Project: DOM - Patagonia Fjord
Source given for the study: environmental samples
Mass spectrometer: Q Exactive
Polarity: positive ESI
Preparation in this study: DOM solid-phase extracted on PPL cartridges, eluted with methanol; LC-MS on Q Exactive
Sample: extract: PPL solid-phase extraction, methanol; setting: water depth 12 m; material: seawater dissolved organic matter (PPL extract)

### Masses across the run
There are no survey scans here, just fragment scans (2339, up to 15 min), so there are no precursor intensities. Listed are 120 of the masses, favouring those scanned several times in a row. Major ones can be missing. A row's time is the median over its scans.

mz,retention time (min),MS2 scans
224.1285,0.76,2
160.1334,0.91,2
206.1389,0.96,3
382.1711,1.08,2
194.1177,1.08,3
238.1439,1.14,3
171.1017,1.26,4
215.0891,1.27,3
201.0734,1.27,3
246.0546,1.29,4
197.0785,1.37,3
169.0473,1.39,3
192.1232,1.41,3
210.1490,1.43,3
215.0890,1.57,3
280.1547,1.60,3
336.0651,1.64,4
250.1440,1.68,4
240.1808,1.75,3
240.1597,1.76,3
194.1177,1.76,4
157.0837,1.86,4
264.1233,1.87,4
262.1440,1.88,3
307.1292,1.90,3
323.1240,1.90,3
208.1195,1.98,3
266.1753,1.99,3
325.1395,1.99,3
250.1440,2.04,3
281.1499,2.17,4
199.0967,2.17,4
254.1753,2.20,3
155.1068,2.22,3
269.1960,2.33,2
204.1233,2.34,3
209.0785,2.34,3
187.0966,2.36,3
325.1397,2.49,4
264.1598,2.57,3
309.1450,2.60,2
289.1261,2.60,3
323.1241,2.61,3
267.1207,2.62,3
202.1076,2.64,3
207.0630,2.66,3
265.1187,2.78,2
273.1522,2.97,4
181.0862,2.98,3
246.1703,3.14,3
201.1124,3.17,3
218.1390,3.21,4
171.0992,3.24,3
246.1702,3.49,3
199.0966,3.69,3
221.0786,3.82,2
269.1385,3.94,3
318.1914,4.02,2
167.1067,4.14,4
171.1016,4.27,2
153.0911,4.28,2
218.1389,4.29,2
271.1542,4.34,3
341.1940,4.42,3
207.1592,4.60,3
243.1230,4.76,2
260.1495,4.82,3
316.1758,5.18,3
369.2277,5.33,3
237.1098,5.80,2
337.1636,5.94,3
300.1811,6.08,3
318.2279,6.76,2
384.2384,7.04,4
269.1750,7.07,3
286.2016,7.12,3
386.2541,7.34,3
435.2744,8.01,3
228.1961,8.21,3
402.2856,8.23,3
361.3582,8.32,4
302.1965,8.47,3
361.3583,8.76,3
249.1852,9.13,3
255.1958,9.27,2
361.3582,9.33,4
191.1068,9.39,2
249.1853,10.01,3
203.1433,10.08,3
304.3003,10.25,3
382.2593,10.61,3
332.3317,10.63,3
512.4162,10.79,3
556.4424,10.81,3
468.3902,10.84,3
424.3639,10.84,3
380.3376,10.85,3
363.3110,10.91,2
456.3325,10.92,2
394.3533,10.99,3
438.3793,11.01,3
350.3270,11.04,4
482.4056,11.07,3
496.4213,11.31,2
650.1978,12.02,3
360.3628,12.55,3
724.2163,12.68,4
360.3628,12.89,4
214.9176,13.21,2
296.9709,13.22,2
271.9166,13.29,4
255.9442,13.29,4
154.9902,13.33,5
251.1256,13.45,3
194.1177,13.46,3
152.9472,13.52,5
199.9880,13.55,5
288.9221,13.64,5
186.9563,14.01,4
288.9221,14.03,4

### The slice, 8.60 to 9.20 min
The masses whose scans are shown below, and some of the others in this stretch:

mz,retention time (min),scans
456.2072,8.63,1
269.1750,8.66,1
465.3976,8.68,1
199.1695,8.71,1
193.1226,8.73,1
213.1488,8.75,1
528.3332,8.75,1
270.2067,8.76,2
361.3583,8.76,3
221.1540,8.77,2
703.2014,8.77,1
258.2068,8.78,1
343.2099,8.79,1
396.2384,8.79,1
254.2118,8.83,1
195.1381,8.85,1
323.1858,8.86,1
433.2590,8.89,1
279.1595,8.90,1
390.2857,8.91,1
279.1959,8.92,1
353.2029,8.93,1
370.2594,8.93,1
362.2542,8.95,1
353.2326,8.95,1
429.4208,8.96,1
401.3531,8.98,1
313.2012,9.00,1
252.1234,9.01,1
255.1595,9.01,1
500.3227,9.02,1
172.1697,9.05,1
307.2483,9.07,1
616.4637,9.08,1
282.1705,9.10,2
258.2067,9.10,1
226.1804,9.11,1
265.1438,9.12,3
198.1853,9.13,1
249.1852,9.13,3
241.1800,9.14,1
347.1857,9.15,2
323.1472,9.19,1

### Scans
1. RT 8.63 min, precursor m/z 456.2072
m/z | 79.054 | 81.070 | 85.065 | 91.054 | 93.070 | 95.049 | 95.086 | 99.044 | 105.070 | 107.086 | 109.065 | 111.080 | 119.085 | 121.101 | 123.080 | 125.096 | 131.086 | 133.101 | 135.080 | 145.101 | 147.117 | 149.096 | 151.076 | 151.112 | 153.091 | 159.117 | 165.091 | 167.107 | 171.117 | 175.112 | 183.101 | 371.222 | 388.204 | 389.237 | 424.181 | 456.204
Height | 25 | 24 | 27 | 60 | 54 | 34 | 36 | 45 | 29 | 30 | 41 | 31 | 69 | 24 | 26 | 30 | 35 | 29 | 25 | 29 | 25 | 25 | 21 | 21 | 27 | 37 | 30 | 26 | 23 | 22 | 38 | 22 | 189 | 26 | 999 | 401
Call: Tentative composition C24H36Cl2NO3+.
Peak formulas, by exact mass:
91.054 = C7H7+
93.070 = C7H9+
99.044 = C5H7O2+
109.065 = C7H9O+
119.085 = C9H11+
388.204 = C23H31ClNO2+
424.181 = C23H32Cl2NO2+ (CH4O lost)
456.204 = C24H36Cl2NO3+ precursor

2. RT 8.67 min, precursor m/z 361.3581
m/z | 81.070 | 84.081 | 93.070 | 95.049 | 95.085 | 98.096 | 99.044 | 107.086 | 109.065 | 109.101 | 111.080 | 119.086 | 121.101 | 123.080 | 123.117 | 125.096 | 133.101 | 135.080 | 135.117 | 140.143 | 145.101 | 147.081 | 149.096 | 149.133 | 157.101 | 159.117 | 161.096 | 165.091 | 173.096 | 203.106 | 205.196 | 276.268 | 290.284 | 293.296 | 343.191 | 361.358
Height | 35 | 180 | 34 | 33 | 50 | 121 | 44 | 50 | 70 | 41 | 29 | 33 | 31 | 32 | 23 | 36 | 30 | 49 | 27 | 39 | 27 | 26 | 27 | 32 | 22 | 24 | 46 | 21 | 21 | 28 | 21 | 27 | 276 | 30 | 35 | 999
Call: C24H45N2+; most likely C24H44N2 as [M+H]+. No structure assigned.
Peak formulas, by exact mass:
81.070 = C6H9+
84.081 = C5H10N+
93.070 = C7H9+
95.085 = C7H11+
98.096 = C6H12N+
107.086 = C8H11+
109.101 = C8H13+
119.086 = C9H11+
123.117 = C9H15+
135.117 = C10H15+
140.143 = C9H18N+
145.101 = C11H13+
149.133 = C11H17+
157.101 = C12H13+
159.117 = C12H15+
205.196 = C15H25+ (C9H20N2 lost)
276.268 = C19H34N+ (C5H11N lost)
290.284 = C20H36N+ (C4H9N lost)
293.296 = C19H37N2+ (C5H8 lost)
361.358 = C24H45N2+ precursor

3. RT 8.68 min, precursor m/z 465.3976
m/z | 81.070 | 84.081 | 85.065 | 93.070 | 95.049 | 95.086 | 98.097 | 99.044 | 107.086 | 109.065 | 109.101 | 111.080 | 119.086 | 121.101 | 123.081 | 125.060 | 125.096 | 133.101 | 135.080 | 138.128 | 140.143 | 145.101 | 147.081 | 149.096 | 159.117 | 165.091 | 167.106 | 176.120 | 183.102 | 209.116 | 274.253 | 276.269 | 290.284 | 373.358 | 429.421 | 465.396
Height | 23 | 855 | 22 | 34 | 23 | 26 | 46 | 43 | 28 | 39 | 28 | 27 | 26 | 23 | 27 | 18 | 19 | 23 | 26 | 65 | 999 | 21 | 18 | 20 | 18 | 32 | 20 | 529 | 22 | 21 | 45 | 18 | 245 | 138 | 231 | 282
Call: Precursor loses HCl to 429.421. Low-mass fragments fit 140.143 C9H18N+, 138.128 C9H16N+, 84.081 C5H10N+.

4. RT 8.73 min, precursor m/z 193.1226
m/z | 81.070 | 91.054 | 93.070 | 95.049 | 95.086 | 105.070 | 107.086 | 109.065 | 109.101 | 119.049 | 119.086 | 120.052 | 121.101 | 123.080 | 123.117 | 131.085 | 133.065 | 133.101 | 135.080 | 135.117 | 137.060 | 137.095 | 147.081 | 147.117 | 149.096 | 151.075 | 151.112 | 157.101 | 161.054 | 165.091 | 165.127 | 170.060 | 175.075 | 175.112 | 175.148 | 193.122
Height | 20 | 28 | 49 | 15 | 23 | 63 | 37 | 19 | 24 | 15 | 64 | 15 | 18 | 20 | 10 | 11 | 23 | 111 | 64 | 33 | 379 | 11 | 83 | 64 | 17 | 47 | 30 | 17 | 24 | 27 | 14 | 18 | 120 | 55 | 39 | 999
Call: C12H17O2+; most likely C12H16O2 as [M+H]+. No structure assigned.
Peak formulas, by exact mass:
81.070 = C6H9+ (C6H8O2 lost)
91.054 = C7H7+ (C5H10O2 lost)
93.070 = C7H9+ (C5H8O2 lost)
95.049 = C6H7O+ (C6H10O lost)
95.086 = C7H11+ (C5H6O2 lost)
105.070 = C8H9+ (C4H8O2 lost)
107.086 = C8H11+ (C4H6O2 lost)
109.065 = C7H9O+ (C5H8O lost)
109.101 = C8H13+ (C4H4O2 lost)
119.086 = C9H11+ (C3H6O2 lost)
133.065 = C9H9O+ (C3H8O lost)
135.117 = C10H15+ (C2H2O2 lost)
137.060 = C8H9O2+ (C4H8 lost)
147.081 = C10H11O+ (C2H6O lost)
147.117 = C11H15+ (CH2O2 lost)
151.075 = C9H11O2+ (C3H6 lost)
151.112 = C10H15O+ (C2H2O lost)
157.101 = C12H13+ (2 H2O lost)
165.091 = C10H13O2+ (C2H4 lost)
175.112 = C12H15O+ (H2O lost)
193.122 = C12H17O2+ precursor

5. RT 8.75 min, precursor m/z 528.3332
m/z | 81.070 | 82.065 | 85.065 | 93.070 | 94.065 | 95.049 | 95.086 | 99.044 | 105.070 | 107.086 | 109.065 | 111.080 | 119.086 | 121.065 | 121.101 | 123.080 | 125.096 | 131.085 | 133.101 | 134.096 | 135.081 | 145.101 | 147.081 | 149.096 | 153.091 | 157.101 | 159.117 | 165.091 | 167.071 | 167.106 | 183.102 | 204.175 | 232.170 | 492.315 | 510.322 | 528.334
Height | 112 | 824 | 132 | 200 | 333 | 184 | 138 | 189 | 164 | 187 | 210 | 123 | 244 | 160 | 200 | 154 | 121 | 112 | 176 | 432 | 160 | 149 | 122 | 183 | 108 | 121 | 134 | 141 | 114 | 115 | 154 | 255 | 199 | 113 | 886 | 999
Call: C31H46NO6+; most likely C31H45NO6 as [M+H]+. No structure assigned.
Peak formulas, by exact mass:
81.070 = C6H9+
82.065 = C5H8N+
85.065 = C5H9O+
93.070 = C7H9+
94.065 = C6H8N+
95.049 = C6H7O+
95.086 = C7H11+
99.044 = C5H7O2+
105.070 = C8H9+
107.086 = C8H11+
109.065 = C7H9O+
111.080 = C7H11O+
119.086 = C9H11+
121.065 = C8H9O+
125.096 = C8H13O+
131.085 = C10H11+
134.096 = C9H12N+
145.101 = C11H13+
147.081 = C10H11O+
153.091 = C9H13O2+
157.101 = C12H13+
159.117 = C12H15+
165.091 = C10H13O2+
167.071 = C9H11O3+
167.106 = C10H15O2+
183.102 = C10H15O3+
204.175 = C14H22N+
232.170 = C15H22NO+
510.322 = C31H44NO5+ (H2O lost)
528.334 = C31H46NO6+ precursor

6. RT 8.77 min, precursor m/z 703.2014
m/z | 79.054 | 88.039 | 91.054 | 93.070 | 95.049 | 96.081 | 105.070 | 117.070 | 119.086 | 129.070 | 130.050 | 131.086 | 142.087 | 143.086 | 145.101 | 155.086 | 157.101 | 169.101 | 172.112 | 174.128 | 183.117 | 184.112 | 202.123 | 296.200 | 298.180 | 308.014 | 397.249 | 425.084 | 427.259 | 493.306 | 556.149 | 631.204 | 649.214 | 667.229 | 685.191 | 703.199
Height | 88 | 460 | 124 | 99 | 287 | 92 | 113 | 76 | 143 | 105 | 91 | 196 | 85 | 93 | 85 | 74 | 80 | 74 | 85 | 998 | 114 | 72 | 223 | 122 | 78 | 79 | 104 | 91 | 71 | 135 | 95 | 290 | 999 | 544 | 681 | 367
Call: Precursor loses H2O to 685.191. Low-mass fragments fit 174.128 C12H16N+, 172.112 C12H14N+, 169.101 C13H13+, 157.101 C12H13+, 155.086 C12H11+, 145.101 C11H13+, 143.086 C11H11+, 142.087 C7H12NO2+, 131.086 C10H11+, 130.050 C5H8NO3+, 129.070 C10H9+, 119.086 C9H11+, 117.070 C9H9+, 105.070 C8H9+, 96.081 C6H10N+, 95.049 C6H7O+, 93.070 C7H9+, 91.054 C7H7+, 88.039 C3H6NO2+, 79.054 C6H7+.

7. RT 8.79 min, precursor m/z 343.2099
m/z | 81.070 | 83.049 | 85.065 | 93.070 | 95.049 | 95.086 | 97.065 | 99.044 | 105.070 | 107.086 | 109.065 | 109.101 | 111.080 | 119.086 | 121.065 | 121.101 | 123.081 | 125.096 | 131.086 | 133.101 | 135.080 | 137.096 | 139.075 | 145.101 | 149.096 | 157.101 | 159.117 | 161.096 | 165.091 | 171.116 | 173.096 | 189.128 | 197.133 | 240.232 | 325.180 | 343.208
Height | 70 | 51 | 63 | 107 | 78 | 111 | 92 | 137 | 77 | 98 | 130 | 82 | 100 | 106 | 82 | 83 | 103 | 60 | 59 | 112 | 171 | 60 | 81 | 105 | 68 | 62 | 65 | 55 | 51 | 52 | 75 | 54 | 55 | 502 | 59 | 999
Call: Low-mass fragments fit 171.116 C13H15+, 165.091 C10H13O2+, 159.117 C12H15+, 157.101 C12H13+, 145.101 C11H13+, 139.075 C8H11O2+, 137.096 C9H13O+, 131.086 C10H11+, 125.096 C8H13O+, 121.065 C8H9O+, 119.086 C9H11+, 111.080 C7H11O+, 109.101 C8H13+, 109.065 C7H9O+, 107.086 C8H11+, 105.070 C8H9+, 99.044 C5H7O2+, 97.065 C6H9O+, 95.086 C7H11+, 95.049 C6H7O+, 93.070 C7H9+, 85.065 C5H9O+, 83.049 C5H7O+, 81.070 C6H9+.

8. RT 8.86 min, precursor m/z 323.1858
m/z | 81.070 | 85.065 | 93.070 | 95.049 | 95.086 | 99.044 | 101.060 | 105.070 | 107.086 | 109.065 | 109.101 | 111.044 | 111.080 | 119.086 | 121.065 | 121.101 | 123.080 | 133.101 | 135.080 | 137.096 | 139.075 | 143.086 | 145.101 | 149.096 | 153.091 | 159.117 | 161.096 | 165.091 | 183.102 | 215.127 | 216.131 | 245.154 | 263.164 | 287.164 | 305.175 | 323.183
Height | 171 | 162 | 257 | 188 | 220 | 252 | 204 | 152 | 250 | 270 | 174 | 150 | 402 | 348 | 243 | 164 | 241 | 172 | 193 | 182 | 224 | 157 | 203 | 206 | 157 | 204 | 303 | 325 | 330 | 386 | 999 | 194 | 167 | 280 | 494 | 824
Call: Precursor loses H2O to 305.175, 2 H2O to 287.164, C2H4O2 to 263.164. Low-mass fragments fit 165.091 C10H13O2+, 159.117 C12H15+, 153.091 C9H13O2+, 145.101 C11H13+, 143.086 C11H11+, 139.075 C8H11O2+, 137.096 C9H13O+, 121.065 C8H9O+, 119.086 C9H11+, 111.080 C7H11O+, 111.044 C6H7O2+, 109.101 C8H13+, 109.065 C7H9O+, 107.086 C8H11+, 105.070 C8H9+, 101.060 C5H9O2+, 99.044 C5H7O2+, 95.086 C7H11+, 95.049 C6H7O+, 93.070 C7H9+, 85.065 C5H9O+, 81.070 C6H9+.

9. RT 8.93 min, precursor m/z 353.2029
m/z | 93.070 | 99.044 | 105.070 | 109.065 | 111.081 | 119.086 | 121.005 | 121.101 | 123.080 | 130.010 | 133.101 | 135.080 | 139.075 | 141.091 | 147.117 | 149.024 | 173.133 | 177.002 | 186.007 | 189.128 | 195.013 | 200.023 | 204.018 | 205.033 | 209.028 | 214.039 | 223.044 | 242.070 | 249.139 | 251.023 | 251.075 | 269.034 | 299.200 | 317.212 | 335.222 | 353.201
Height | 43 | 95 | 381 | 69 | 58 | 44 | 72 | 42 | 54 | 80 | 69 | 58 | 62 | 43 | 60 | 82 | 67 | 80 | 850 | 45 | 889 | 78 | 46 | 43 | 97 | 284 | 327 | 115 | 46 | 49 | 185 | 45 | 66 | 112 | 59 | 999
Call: Low-mass fragments fit 173.133 C13H17+, 147.117 C11H15+, 139.075 C8H11O2+, 111.081 C7H11O+, 109.065 C7H9O+, 105.070 C8H9+, 99.044 C5H7O2+.

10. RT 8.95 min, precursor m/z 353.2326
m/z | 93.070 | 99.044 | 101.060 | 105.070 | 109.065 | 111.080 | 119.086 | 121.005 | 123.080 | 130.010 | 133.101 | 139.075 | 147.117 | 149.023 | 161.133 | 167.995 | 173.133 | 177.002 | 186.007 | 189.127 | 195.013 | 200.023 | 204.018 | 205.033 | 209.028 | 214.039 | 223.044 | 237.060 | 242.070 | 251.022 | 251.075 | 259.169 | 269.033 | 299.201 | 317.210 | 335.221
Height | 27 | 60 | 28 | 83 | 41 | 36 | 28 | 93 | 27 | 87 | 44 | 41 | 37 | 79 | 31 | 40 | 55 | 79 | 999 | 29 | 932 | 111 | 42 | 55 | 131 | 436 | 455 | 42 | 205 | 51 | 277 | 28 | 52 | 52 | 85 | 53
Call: C20H33O5+; most likely C20H32O5 as [M+H]+. No structure assigned. Much of the strong signal is not assigned to this ion.

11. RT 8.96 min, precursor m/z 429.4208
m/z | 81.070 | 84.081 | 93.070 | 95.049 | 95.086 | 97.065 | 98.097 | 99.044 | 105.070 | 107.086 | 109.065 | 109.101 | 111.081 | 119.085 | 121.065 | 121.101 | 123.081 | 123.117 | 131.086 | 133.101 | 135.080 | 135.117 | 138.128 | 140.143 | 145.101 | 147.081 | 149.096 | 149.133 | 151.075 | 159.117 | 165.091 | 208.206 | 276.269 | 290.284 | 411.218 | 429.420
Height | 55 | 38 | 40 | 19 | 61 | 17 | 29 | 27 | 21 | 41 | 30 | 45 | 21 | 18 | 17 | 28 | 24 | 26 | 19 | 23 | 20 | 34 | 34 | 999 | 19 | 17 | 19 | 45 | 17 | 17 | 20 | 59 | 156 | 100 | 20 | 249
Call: C29H53N2+; most likely C29H52N2 as [M+H]+. No structure assigned.
Peak formulas, by exact mass:
81.070 = C6H9+
93.070 = C7H9+
95.086 = C7H11+
107.086 = C8H11+
109.101 = C8H13+
140.143 = C9H18N+
149.133 = C11H17+
208.206 = C14H26N+
276.269 = C19H34N+ (C10H19N lost)
290.284 = C20H36N+ (C9H17N lost)
429.420 = C29H53N2+ precursor

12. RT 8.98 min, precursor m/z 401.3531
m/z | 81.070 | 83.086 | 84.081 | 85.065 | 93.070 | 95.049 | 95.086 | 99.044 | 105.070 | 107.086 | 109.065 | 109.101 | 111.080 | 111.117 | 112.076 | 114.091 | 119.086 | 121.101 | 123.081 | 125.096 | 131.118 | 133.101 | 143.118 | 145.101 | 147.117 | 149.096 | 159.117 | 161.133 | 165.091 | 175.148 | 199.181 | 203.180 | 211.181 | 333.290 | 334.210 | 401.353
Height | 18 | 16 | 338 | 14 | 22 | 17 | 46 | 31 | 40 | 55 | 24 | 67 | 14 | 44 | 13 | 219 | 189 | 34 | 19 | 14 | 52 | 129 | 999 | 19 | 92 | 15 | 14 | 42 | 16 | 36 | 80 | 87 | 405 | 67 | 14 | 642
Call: Tentative formulas, best first: C26H45N2O+ 0.75. If right, neutral C26H44N2O, [M+H]+. Under C26H45N2O+: assigned ions: 333.290 C21H37N2O+, 211.181 C12H23N2O+, 203.180 C15H23+, 199.181 C11H23N2O+, 161.133 C12H17+, 147.117 C11H15+, 143.118 C7H15N2O+, 131.118 C6H15N2O+, 119.086 C9H11+, 114.091 C6H12NO+, 111.117 C8H15+, 109.101 C8H13+, 107.086 C8H11+, 105.070 C8H9+, 95.086 C7H11+, 84.081 C5H10N+.

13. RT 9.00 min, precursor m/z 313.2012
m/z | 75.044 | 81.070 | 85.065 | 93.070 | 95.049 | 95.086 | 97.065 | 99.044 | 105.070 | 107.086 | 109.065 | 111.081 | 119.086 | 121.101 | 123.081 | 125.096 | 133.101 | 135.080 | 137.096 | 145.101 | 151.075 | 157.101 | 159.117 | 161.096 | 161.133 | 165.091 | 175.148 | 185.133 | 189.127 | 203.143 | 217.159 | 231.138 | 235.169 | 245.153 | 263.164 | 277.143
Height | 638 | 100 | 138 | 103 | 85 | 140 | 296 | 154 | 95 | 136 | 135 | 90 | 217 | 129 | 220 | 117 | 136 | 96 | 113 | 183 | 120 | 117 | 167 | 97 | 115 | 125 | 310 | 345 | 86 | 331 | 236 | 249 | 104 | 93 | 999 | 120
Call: C17H29O5+; most likely C17H28O5 as [M+H]+. No structure assigned.
Peak formulas, by exact mass:
75.044 = C3H7O2+
81.070 = C6H9+
85.065 = C5H9O+
93.070 = C7H9+
95.049 = C6H7O+
95.086 = C7H11+
97.065 = C6H9O+
99.044 = C5H7O2+
105.070 = C8H9+
107.086 = C8H11+
109.065 = C7H9O+
111.081 = C7H11O+
119.086 = C9H11+ (C8H18O5 lost)
125.096 = C8H13O+ (C9H16O4 lost)
137.096 = C9H13O+ (C8H16O4 lost)
145.101 = C11H13+
151.075 = C9H11O2+ (C8H18O3 lost)
157.101 = C12H13+
159.117 = C12H15+
161.096 = C11H13O+
161.133 = C12H17+ (C5H12O5 lost)
165.091 = C10H13O2+ (C7H16O3 lost)
175.148 = C13H19+ (C4H10O5 lost)
185.133 = C14H17+
203.143 = C14H19O+
217.159 = C15H21O+
231.138 = C15H19O2+
235.169 = C15H23O2+ (C2H6O3 lost)
245.153 = C16H21O2+
263.164 = C16H23O3+

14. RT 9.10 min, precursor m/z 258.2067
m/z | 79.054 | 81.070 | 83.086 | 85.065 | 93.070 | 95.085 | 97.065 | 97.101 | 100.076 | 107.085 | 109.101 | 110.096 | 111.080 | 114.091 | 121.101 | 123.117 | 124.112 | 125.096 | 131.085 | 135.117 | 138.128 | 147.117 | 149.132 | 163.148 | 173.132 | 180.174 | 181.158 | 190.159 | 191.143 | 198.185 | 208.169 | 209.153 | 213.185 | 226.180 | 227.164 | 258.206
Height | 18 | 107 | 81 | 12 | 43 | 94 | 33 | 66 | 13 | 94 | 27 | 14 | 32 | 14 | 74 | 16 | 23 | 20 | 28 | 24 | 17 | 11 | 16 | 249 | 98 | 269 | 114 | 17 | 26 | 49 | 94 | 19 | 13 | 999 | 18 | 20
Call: C14H28NO3+; most likely C14H27NO3 as [M+H]+. No structure assigned. Likely class: Fatty Acyls.
Possible structures for C14H27NO3 [M+H]+ (probability):
0.09 COC(=O)CCCCCCCCCCCC(N)=O (in silico)
0.03 14-amino-14-oxotetradecanoic acid, NC(=O)CCCCCCCCCCCCC(=O)O (in silico)
0.88 other
Peak formulas, by exact mass:
81.070 = C6H9+ (C8H19NO3 lost)
83.086 = C6H11+ (C8H17NO3 lost)
93.070 = C7H9+
95.085 = C7H11+ (C7H17NO3 lost)
97.101 = C7H13+ (C7H15NO3 lost)
107.085 = C8H11+
163.148 = C12H19+
173.132 = C13H17+
180.174 = C12H22N+ (C2H6O3 lost)
181.158 = C12H21O+ (C2H7NO2 lost)
198.185 = C12H24NO+ (C2H4O2 lost)
208.169 = C13H22NO+
226.180 = C13H24NO2+ (CH4O lost)
258.206 = C14H28NO3+ precursor

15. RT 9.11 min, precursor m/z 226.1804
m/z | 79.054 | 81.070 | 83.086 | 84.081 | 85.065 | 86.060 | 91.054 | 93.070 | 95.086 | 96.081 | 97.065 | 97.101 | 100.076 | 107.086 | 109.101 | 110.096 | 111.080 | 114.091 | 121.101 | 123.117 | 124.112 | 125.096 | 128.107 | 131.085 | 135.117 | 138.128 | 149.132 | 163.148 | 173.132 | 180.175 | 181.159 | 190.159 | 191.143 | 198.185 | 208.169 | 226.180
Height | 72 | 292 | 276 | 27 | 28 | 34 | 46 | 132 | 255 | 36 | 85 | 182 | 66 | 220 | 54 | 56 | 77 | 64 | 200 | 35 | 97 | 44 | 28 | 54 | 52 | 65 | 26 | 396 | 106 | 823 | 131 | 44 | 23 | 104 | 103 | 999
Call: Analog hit: Brassylic acid | O=C(O)CCCCCCCCCCCC(=O)O | [M+H-H2O]+ | delta -0.9840 | +HN -O. That gives C13H24NO2+. Likely change: O replaced by NH (such as acid to amide). Treat the relationship as a lead only.
Peak formulas, by exact mass:
79.054 = C6H7+ (C7H17NO2 lost)
81.070 = C6H9+ (C7H15NO2 lost)
83.086 = C6H11+ (C7H13NO2 lost)
84.081 = C5H10N+ (C8H14O2 lost)
85.065 = C5H9O+ (C8H15NO lost)
91.054 = C7H7+
93.070 = C7H9+ (C6H15NO2 lost)
95.086 = C7H11+ (C6H13NO2 lost)
96.081 = C6H10N+ (C7H14O2 lost)
97.065 = C6H9O+ (C7H15NO lost)
97.101 = C7H13+ (C6H11NO2 lost)
100.076 = C5H10NO+ (C8H14O lost)
107.086 = C8H11+ (C5H13NO2 lost)
109.101 = C8H13+ (C5H11NO2 lost)
110.096 = C7H12N+ (C6H12O2 lost)
111.080 = C7H11O+ (C6H13NO lost)
114.091 = C6H12NO+ (C7H12O lost)
123.117 = C9H15+ (C4H9NO2 lost)
124.112 = C8H14N+ (C5H10O2 lost)
125.096 = C8H13O+ (C5H11NO lost)
128.107 = C7H14NO+ (C6H10O lost)
131.085 = C10H11+
135.117 = C10H15+ (C3H9NO2 lost)
138.128 = C9H16N+ (C4H8O2 lost)
149.132 = C11H17+ (C2H7NO2 lost)
163.148 = C12H19+ (CH5NO2 lost)
173.132 = C13H17+ (2 H2O + NH3 lost)
180.175 = C12H22N+ (CH2O2 lost)
181.159 = C12H21O+ (CH3NO lost)
190.159 = C13H20N+ (2 H2O lost)
191.143 = C13H19O+ (H2O + NH3 lost)
208.169 = C13H22NO+ (H2O lost)
226.180 = C13H24NO2+ precursor

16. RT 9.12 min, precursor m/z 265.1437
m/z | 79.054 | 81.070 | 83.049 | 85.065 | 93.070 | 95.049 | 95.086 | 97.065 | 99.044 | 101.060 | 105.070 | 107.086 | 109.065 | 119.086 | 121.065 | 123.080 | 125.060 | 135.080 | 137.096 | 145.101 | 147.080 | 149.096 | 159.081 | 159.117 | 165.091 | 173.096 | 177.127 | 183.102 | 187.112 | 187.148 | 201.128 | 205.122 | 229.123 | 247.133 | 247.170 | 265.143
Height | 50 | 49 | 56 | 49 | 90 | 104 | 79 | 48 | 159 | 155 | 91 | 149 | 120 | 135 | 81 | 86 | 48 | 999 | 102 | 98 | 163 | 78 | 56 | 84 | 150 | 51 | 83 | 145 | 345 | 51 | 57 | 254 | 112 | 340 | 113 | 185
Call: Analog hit: Rupestonic acid | C=C(C(=O)O)C1CCC(C)C2CC(=O)C(C)=C2C1 | [M+H]+ | delta +15.9949 | +O. That gives C15H20O4 ([M+H]+). The link is tentative.
Peak formulas, by exact mass:
79.054 = C6H7+ (C9H14O4 lost)
81.070 = C6H9+ (C9H12O4 lost)
83.049 = C5H7O+ (C10H14O3 lost)
93.070 = C7H9+ (C8H12O4 lost)
95.049 = C6H7O+ (C9H14O3 lost)
95.086 = C7H11+ (C8H10O4 lost)
97.065 = C6H9O+ (C9H12O3 lost)
99.044 = C5H7O2+ (C10H14O2 lost)
105.070 = C8H9+ (C7H12O4 lost)
107.086 = C8H11+ (C7H10O4 lost)
109.065 = C7H9O+ (C8H12O3 lost)
119.086 = C9H11+ (C6H10O4 lost)
121.065 = C8H9O+ (C7H12O3 lost)
125.060 = C7H9O2+ (C8H12O2 lost)
145.101 = C11H13+ (C4H8O4 lost)
147.080 = C10H11O+ (C5H10O3 lost)
159.081 = C11H11O+ (C4H10O3 lost)
159.117 = C12H15+ (C3H6O4 lost)
173.096 = C12H13O+ (C3H8O3 lost)
177.127 = C12H17O+ (C3H4O3 lost)
187.112 = C13H15O+ (C2H6O3 lost)
201.128 = C14H17O+ (CH2O2 + H2O lost)
205.122 = C13H17O2+ (C2H4O2 lost)
229.123 = C15H17O2+ (2 H2O lost)
247.133 = C15H19O3+ (H2O lost)
265.143 = C15H21O4+ precursor

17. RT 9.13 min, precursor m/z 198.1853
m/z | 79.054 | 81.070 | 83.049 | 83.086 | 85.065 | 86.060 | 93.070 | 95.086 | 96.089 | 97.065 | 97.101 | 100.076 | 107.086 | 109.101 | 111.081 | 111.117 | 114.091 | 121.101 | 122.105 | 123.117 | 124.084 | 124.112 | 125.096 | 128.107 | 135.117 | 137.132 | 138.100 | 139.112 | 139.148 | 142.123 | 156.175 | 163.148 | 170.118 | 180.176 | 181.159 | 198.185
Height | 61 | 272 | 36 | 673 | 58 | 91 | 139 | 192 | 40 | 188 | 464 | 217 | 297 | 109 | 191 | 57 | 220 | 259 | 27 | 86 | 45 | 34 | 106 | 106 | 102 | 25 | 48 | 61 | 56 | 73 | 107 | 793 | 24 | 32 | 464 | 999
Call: Ion formula C12H24NO+; adduct and structure open.
Peak formulas, by exact mass:
79.054 = C6H7+
81.070 = C6H9+ (C6H15NO lost)
83.049 = C5H7O+ (C7H17N lost)
83.086 = C6H11+ (C6H13NO lost)
85.065 = C5H9O+ (C7H15N lost)
86.060 = C4H8NO+ (C8H16 lost)
93.070 = C7H9+
95.086 = C7H11+ (C5H13NO lost)
97.065 = C6H9O+ (C6H15N lost)
97.101 = C7H13+ (C5H11NO lost)
100.076 = C5H10NO+ (C7H14 lost)
107.086 = C8H11+
109.101 = C8H13+ (C4H11NO lost)
111.081 = C7H11O+ (C5H13N lost)
111.117 = C8H15+ (C4H9NO lost)
114.091 = C6H12NO+ (C6H12 lost)
123.117 = C9H15+ (C3H9NO lost)
124.112 = C8H14N+ (C4H10O lost)
125.096 = C8H13O+ (C4H11N lost)
128.107 = C7H14NO+ (C5H10 lost)
135.117 = C10H15+
139.112 = C9H15O+ (C3H9N lost)
139.148 = C10H19+ (C2H5NO lost)
142.123 = C8H16NO+ (C4H8 lost)
156.175 = C10H22N+ (C2H2O lost)
163.148 = C12H19+ (H2O + NH3 lost)
180.176 = C12H22N+ (H2O lost)
181.159 = C12H21O+ (NH3 lost)
198.185 = C12H24NO+ precursor

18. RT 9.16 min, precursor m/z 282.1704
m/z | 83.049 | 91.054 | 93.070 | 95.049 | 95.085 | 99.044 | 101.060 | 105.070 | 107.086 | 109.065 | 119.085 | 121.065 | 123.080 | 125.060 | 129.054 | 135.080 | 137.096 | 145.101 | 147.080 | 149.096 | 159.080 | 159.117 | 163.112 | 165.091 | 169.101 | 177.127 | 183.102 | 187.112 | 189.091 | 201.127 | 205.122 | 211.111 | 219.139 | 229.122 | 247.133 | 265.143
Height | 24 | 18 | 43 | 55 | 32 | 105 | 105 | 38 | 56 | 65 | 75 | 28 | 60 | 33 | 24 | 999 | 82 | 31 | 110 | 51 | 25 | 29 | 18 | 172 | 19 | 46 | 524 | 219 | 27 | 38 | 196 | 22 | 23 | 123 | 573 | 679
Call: C15H24NO4+; most likely C15H20O4 as [M+NH4]+. No structure assigned.
Peak formulas, by exact mass:
93.070 = C7H9+ (C8H15NO4 lost)
95.049 = C6H7O+ (C9H17NO3 lost)
99.044 = C5H7O2+ (C10H17NO2 lost)
101.060 = C5H9O2+ (C10H15NO2 lost)
107.086 = C8H11+ (C7H13NO4 lost)
109.065 = C7H9O+ (C8H15NO3 lost)
119.085 = C9H11+ (C6H13NO4 lost)
137.096 = C9H13O+ (C6H11NO3 lost)
147.080 = C10H11O+ (C5H13NO3 lost)
165.091 = C10H13O2+ (C5H11NO2 lost)
177.127 = C12H17O+ (C3H7NO3 lost)
183.102 = C10H15O3+ (C5H9NO lost)
187.112 = C13H15O+
205.122 = C13H17O2+ (C2H7NO2 lost)
229.122 = C15H17O2+ (2 H2O + NH3 lost)
247.133 = C15H19O3+ (H2O + NH3 lost)
265.143 = C15H21O4+ (NH3 lost)

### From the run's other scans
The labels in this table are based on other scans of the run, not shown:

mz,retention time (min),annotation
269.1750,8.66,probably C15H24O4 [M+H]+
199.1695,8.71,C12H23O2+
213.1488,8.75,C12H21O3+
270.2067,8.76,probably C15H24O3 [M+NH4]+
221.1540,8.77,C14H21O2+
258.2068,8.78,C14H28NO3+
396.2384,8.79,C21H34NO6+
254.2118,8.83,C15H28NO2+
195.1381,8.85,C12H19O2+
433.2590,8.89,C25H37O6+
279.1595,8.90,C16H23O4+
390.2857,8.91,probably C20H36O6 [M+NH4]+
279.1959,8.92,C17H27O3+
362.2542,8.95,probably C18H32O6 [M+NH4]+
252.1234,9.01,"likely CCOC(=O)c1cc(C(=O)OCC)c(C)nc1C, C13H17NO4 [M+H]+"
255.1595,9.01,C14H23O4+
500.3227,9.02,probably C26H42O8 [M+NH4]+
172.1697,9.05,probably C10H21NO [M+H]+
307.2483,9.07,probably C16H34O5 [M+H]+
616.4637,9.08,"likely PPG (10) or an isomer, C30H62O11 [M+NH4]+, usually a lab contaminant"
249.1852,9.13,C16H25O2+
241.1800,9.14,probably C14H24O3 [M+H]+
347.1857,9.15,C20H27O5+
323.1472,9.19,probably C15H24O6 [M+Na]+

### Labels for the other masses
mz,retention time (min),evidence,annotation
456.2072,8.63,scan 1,tentatively C24H36Cl2NO3+
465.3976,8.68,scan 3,unassigned
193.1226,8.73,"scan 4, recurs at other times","probably C12H16O2 [M+H]+ (perhaps background, or a peak's tail)"
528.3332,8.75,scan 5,probably C31H45NO6 [M+H]+
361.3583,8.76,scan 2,probably C24H44N2 [M+H]+
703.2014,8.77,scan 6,unassigned
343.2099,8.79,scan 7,unassigned
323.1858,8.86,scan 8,unassigned
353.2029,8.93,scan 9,unassigned
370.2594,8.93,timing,probably [M+NH4]+ of the molecule that gives 353.2326 (C20H32O5)
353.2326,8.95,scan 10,probably C20H32O5 [M+H]+ (the spectrum may be mixed)
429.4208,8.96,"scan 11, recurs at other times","probably C29H52N2 [M+H]+ (perhaps background, or a peak's tail)"
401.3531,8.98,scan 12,unassigned
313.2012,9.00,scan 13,probably C17H28O5 [M+H]+
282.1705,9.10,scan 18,probably C15H20O4 [M+NH4]+
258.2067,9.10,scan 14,probably C14H27NO3 [M+H]+
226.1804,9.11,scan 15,C13H24NO2+
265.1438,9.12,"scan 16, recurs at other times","probably C15H20O4 [M+H]+ (perhaps background, or a peak's tail)"
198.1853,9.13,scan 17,C12H24NO+

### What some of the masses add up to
- At 8.95 min, 2 masses probably come from one molecule, C20H32O5: 353.2326 [M+H]+ and 370.2594 [M+NH4]+.